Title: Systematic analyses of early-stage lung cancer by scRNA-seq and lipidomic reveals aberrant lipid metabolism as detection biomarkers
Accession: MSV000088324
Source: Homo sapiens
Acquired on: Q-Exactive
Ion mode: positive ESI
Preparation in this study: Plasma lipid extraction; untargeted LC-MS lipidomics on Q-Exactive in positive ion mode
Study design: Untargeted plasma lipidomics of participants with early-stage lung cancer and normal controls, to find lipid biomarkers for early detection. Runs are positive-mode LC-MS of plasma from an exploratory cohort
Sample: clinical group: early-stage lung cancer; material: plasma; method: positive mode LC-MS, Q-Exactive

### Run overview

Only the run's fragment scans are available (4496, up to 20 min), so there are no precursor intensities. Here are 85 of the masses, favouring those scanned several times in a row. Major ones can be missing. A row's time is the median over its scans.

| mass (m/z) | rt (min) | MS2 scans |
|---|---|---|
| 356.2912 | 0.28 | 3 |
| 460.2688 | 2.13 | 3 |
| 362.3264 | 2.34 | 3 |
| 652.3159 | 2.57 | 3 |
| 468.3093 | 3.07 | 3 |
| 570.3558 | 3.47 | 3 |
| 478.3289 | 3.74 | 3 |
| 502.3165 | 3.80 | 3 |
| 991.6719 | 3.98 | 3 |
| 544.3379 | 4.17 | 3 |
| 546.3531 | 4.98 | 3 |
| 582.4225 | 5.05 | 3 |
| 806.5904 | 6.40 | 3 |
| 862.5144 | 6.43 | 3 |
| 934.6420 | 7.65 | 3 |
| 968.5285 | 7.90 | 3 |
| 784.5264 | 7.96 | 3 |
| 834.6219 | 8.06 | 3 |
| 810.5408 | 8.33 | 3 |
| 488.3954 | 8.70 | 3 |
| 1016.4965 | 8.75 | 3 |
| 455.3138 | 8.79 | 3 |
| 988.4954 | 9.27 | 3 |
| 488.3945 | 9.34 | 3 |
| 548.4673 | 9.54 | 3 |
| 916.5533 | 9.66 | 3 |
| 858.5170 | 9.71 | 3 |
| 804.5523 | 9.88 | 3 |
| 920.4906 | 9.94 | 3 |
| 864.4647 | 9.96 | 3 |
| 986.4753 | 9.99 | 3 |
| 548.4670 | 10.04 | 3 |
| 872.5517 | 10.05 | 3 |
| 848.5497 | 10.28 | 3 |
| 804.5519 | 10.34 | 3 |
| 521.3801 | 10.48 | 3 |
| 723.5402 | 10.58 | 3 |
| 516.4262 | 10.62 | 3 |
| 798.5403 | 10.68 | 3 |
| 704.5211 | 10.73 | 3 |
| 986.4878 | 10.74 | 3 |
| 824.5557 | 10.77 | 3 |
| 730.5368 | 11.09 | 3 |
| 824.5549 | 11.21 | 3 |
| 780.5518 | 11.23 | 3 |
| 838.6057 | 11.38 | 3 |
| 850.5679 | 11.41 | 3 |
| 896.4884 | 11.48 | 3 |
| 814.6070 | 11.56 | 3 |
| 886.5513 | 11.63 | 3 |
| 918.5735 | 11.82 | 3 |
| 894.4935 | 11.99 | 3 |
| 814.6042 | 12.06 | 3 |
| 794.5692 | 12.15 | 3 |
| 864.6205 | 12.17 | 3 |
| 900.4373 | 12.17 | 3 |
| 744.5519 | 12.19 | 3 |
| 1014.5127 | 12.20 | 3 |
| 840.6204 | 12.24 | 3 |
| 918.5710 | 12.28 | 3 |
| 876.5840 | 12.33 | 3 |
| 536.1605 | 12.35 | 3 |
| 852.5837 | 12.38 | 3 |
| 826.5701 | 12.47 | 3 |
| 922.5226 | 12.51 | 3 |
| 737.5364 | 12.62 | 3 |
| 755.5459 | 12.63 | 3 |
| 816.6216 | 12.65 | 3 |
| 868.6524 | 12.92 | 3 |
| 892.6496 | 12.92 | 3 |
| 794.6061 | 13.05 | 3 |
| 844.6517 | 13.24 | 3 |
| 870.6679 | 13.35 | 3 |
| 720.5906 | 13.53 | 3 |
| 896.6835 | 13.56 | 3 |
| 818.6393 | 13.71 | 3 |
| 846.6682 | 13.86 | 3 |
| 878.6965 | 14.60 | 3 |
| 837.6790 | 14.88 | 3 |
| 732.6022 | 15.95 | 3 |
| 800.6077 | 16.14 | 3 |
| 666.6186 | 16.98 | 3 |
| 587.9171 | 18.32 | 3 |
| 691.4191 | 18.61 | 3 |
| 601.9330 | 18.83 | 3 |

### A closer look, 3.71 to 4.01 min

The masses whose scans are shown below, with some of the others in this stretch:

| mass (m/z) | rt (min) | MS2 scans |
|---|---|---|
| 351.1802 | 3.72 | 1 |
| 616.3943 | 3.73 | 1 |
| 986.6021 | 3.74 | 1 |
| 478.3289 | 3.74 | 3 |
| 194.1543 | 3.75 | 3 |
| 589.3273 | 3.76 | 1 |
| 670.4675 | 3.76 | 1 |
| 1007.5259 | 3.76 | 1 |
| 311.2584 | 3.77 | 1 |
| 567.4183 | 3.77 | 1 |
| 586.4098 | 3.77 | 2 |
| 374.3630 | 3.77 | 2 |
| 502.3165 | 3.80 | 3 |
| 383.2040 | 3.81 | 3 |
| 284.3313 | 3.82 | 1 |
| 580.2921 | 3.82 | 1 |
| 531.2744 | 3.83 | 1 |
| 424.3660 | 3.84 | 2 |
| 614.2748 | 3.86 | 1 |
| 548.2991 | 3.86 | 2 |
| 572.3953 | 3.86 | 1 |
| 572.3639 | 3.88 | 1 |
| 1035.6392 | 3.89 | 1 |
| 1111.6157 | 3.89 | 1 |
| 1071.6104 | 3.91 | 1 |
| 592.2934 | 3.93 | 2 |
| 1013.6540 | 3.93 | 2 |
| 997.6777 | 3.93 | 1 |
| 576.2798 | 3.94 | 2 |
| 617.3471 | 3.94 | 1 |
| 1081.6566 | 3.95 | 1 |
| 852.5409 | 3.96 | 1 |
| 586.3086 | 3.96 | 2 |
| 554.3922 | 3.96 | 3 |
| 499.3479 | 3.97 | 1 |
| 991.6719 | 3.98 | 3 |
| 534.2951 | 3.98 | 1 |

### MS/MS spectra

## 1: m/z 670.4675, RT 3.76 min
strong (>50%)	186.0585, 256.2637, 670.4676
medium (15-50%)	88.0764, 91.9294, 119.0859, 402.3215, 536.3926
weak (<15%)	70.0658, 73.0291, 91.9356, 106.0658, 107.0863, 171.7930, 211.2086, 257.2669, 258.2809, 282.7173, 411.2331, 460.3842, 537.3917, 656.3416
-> Fragments with one fitting formula: 107.0863 C8H11+, 88.0764 C4H10NO+, 73.0291 C3H5O2+, 70.0658 C4H8N+. No confident formula. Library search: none.

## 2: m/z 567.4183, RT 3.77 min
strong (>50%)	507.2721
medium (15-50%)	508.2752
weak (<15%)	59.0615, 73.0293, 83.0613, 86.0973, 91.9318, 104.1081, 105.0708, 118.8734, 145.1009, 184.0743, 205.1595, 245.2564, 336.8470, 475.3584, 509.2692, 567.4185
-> Fragments with one fitting formula: 104.1081 C5H14NO+, 86.0973 C5H12N+. No confident formula. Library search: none.

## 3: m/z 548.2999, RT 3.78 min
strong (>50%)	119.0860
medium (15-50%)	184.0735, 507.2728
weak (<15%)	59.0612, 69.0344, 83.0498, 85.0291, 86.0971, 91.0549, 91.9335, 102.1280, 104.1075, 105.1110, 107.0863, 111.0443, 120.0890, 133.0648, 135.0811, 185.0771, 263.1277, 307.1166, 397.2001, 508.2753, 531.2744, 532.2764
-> Fragments with one fitting formula: 119.0860 C9H11+, 104.1075 C5H14NO+, 59.0612 C2H7N2+. Ranked ion formulas (unconfirmed): C23H40F2N7O6+ 0.42; C25H46N3O8S+ 0.40; C28H42N3O8+ 0.14. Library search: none.

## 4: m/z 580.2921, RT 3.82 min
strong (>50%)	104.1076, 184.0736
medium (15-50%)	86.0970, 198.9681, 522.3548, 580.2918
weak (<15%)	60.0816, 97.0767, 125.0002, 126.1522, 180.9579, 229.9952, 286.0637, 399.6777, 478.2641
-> Fragments with one fitting formula: 104.1076 C5H14NO+, 86.0970 C5H12N+. Often a marker: 104.1076 (choline); isomers are possible. No confident formula. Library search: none.

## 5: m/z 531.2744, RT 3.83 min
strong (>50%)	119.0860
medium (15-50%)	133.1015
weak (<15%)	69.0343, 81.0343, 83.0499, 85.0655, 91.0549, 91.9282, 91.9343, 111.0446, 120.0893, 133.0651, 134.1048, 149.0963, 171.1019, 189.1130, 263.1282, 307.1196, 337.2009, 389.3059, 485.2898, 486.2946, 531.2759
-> Fragments with one fitting formula: 119.0860 C9H11+, 91.0549 C7H7+. No confident formula. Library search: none.

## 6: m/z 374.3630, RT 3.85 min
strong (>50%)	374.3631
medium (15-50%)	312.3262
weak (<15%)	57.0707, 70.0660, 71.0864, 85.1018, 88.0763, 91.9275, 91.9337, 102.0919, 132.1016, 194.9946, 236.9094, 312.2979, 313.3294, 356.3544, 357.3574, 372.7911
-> [M+H]+ of C22H47NO3; a weak lead is 2-[hexadecyl-[2-(2-hydroxyethoxy)ethyl]amino]ethanol, CCCCCCCCCCCCCCCCN(CCO)CCOCCO or something close to it.
Peak formulas, by exact mass:
- 57.0707: C4H9+
- 70.0660: C4H8N+
- 71.0864: C5H11+
- 88.0763: C4H10NO+
- 102.0919: C5H12NO+
- 312.3262: C20H42NO+
- 356.3544: C22H46NO2+
- 374.3631: precursor

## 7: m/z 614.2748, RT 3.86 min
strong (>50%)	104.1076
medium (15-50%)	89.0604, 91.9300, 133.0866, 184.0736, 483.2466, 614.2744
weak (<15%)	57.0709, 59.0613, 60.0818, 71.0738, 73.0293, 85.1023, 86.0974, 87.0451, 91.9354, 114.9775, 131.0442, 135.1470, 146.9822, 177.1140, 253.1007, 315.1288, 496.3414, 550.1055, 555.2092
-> Fragments with one fitting formula: 104.1076 C5H14NO+, 89.0604 C4H9O2+, 86.0974 C5H12N+, 85.1023 C6H13+. Often a marker: 104.1076 (choline), 89.0604 (polyethylene glycol unit); isomers are possible. No confident formula. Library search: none.

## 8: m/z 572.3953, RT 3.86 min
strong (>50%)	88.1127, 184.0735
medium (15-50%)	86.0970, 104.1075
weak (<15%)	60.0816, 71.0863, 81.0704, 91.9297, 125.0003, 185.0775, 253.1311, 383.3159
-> Fragments with one fitting formula: 104.1075 C5H14NO+, 88.1127 C5H14N+, 86.0970 C5H12N+, 60.0816 C3H10N+. Often a marker: 104.1075 (choline); isomers are possible. No confident formula. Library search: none.

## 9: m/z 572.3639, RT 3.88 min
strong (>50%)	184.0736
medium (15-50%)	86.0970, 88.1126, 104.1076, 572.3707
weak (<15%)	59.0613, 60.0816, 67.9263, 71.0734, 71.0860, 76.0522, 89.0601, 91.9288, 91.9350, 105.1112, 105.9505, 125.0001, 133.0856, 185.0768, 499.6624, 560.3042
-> Fragments with one fitting formula: 104.1076 C5H14NO+, 88.1126 C5H14N+, 86.0970 C5H12N+, 60.0816 C3H10N+. Often a marker: 104.1076 (choline); isomers are possible. No confident formula. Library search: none.

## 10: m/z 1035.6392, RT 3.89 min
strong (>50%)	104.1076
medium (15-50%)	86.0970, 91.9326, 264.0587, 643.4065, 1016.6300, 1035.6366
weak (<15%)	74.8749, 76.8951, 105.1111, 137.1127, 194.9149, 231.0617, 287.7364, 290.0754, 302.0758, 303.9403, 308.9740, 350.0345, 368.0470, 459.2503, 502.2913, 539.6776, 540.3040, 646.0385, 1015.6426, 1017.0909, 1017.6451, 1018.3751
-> Neutral losses: HF to 1015.6426. Fragments with one fitting formula: 104.1076 C5H14NO+, 86.0970 C5H12N+. Often a marker: 104.1076 (choline), 86.0970 (leucine or isoleucine immonium); isomers are possible. No confident formula. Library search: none.

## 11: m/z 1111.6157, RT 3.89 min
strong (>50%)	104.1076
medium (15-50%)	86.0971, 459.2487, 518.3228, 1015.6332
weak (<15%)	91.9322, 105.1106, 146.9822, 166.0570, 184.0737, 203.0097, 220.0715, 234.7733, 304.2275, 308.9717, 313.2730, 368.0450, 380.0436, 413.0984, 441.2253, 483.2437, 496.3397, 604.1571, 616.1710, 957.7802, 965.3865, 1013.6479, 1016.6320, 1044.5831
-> Neutral losses: H3PO4 to 1013.6479. Fragments with one fitting formula: 104.1076 C5H14NO+, 86.0971 C5H12N+. Often a marker: 104.1076 (choline); isomers are possible. No confident formula. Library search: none.

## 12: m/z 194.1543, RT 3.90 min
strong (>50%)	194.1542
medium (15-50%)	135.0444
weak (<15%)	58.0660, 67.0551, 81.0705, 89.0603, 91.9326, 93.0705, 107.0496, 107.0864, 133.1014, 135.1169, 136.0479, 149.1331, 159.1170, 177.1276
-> Likely formula C12H19NO ([M+H]+, ion C12H20NO+).

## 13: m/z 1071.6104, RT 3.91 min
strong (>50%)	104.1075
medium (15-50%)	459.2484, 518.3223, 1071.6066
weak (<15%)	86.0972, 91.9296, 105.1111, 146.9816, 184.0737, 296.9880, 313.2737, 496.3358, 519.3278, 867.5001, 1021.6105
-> Fragments with one fitting formula: 104.1075 C5H14NO+, 86.0972 C5H12N+. Often a marker: 104.1075 (choline); isomers are possible. No confident formula. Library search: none.

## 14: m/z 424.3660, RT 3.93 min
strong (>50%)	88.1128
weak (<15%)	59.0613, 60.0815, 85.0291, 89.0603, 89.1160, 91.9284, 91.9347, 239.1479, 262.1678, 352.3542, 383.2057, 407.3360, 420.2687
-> Best ion formula, uncertain: C22H50NO6+. Likely class: Organooxygen compounds. This scan alone may not settle the call.
Peak formulas, by exact mass:
- 85.0291: C4H5O2+

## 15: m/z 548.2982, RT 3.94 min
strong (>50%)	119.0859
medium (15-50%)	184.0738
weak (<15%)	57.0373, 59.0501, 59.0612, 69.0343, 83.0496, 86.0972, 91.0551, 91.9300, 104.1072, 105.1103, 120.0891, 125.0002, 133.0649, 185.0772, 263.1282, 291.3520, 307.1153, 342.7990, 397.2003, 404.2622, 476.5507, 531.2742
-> Best ion formula, uncertain: C33H42NO6+.
Peak formulas, by exact mass:
- 119.0859: C9H11+
- 133.0649: C9H9O+
- 531.2742: C33H39O6+

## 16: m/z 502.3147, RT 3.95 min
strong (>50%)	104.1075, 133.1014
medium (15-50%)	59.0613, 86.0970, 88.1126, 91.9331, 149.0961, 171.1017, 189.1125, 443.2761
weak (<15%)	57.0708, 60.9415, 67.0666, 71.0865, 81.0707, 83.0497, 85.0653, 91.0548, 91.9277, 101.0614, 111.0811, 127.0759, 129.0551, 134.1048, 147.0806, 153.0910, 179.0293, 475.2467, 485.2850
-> Best ion formula, uncertain: C29H44NO6+.
Peak formulas, by exact mass:
- 57.0708: C4H9+
- 71.0865: C5H11+
- 81.0707: C6H9+
- 83.0497: C5H7O+
- 85.0653: C5H9O+
- 91.0548: C7H7+
- 101.0614: C5H9O2+
- 111.0811: C7H11O+
- 127.0759: C7H11O2+
- 129.0551: C6H9O3+
- 133.1014: C10H13+
- 147.0806: C10H11O+
- 149.0961: C10H13O+
- 153.0910: C9H13O2+
- 171.1017: C9H15O3+
- 189.1125: C9H17O4+

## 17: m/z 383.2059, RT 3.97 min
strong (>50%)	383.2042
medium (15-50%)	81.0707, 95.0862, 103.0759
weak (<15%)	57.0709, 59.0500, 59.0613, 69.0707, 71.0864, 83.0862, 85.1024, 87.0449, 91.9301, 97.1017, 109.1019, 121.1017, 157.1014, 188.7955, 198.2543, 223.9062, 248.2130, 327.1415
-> Likely Tributyl citrate, CCCCOC(=O)CC(O)(CC(=O)OCCCC)C(=O)OCCCC (C18H32O7, [M+Na]+). This scan alone may not settle the call.
Peak formulas, by exact mass:
- 57.0709: C4H9+
- 59.0500: C3H7O+
- 69.0707: C5H9+
- 71.0864: C5H11+
- 81.0707: C6H9+
- 83.0862: C6H11+
- 85.1024: C6H13+
- 87.0449: C4H7O2+
- 95.0862: C7H11+
- 97.1017: C7H13+
- 103.0759: C5H11O2+
- 109.1019: C8H13+
- 121.1017: C9H13+
- 157.1014: C12H13+
- 327.1415: C14H24NaO7+
- 383.2042: precursor
Chance of each structure for C18H32O7 [M+Na]+:
- 0.74 Tributyl citrate, CCCCOC(=O)CC(O)(CC(=O)OCCCC)C(=O)OCCCC
- 0.26 none of these

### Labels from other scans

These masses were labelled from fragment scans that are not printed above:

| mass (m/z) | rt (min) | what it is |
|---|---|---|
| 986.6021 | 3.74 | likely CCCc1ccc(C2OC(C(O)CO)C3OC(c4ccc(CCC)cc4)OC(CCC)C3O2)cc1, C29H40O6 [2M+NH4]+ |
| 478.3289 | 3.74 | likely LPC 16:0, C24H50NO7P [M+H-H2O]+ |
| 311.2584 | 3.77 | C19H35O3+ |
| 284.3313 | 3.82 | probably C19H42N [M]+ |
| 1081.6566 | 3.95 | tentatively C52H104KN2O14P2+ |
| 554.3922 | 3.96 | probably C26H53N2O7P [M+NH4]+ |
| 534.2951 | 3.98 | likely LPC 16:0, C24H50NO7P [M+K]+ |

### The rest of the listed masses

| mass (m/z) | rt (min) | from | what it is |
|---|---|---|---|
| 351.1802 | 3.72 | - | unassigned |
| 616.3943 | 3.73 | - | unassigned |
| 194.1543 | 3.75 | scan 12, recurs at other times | probably C12H19NO [M+H]+ (perhaps background, or a peak's tail) |
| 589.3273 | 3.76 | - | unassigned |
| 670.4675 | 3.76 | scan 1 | unassigned |
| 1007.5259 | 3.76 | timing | probably [2M+K]+ of the molecule that gives 986.6021 (C29H40O6) |
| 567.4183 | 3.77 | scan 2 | unassigned |
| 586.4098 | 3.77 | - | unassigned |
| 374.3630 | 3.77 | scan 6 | tentatively 2-[hexadecyl-[2-(2-hydroxyethoxy)ethyl]amino]ethanol or an isomer, C22H47NO3 [M+H]+, usually a lab contaminant |
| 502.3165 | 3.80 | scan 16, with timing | probably [M+NH4]+ of the molecule that gives 986.6021 (C29H40O6) |
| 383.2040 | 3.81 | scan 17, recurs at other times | likely Tributyl citrate, C18H32O7 [M+Na]+, usually a lab contaminant (perhaps background, or a peak's tail) |
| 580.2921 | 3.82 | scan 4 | unassigned |
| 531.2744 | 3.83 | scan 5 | unassigned |
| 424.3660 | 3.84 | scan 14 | tentatively C22H50NO6+ |
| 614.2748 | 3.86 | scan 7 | unassigned |
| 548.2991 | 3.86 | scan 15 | tentatively C33H42NO6+ |
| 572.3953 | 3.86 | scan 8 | unassigned |
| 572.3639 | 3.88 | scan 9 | unassigned |
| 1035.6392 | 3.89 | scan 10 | unassigned |
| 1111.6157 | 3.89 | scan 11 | unassigned |
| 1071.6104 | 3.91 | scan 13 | unassigned |
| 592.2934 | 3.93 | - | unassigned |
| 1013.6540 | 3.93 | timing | probably [2M+Na]+ of the molecule that gives 534.2951 (likely LPC 16:0) |
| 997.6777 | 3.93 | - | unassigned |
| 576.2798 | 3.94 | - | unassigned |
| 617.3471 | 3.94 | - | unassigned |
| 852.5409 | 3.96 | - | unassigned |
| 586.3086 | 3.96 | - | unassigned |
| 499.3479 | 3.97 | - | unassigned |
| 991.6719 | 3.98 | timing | probably [2M+H]+ of the molecule that gives 534.2951 (likely LPC 16:0) |

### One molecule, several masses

- At 3.74 min, 3 masses probably come from one molecule, likely CCCc1ccc(C2OC(C(O)CO)C3OC(c4ccc(CCC)cc4)OC(CCC)C3O2)cc1 (C29H40O6): 986.6021 [2M+NH4]+, 502.3165 [M+NH4]+ and 1007.5259 [2M+K]+.
- At 3.98 min, 3 masses probably come from one molecule, likely LPC 16:0 (C24H50NO7P): 534.2951 [M+K]+, 991.6719 [2M+H]+ and 1013.6540 [2M+Na]+.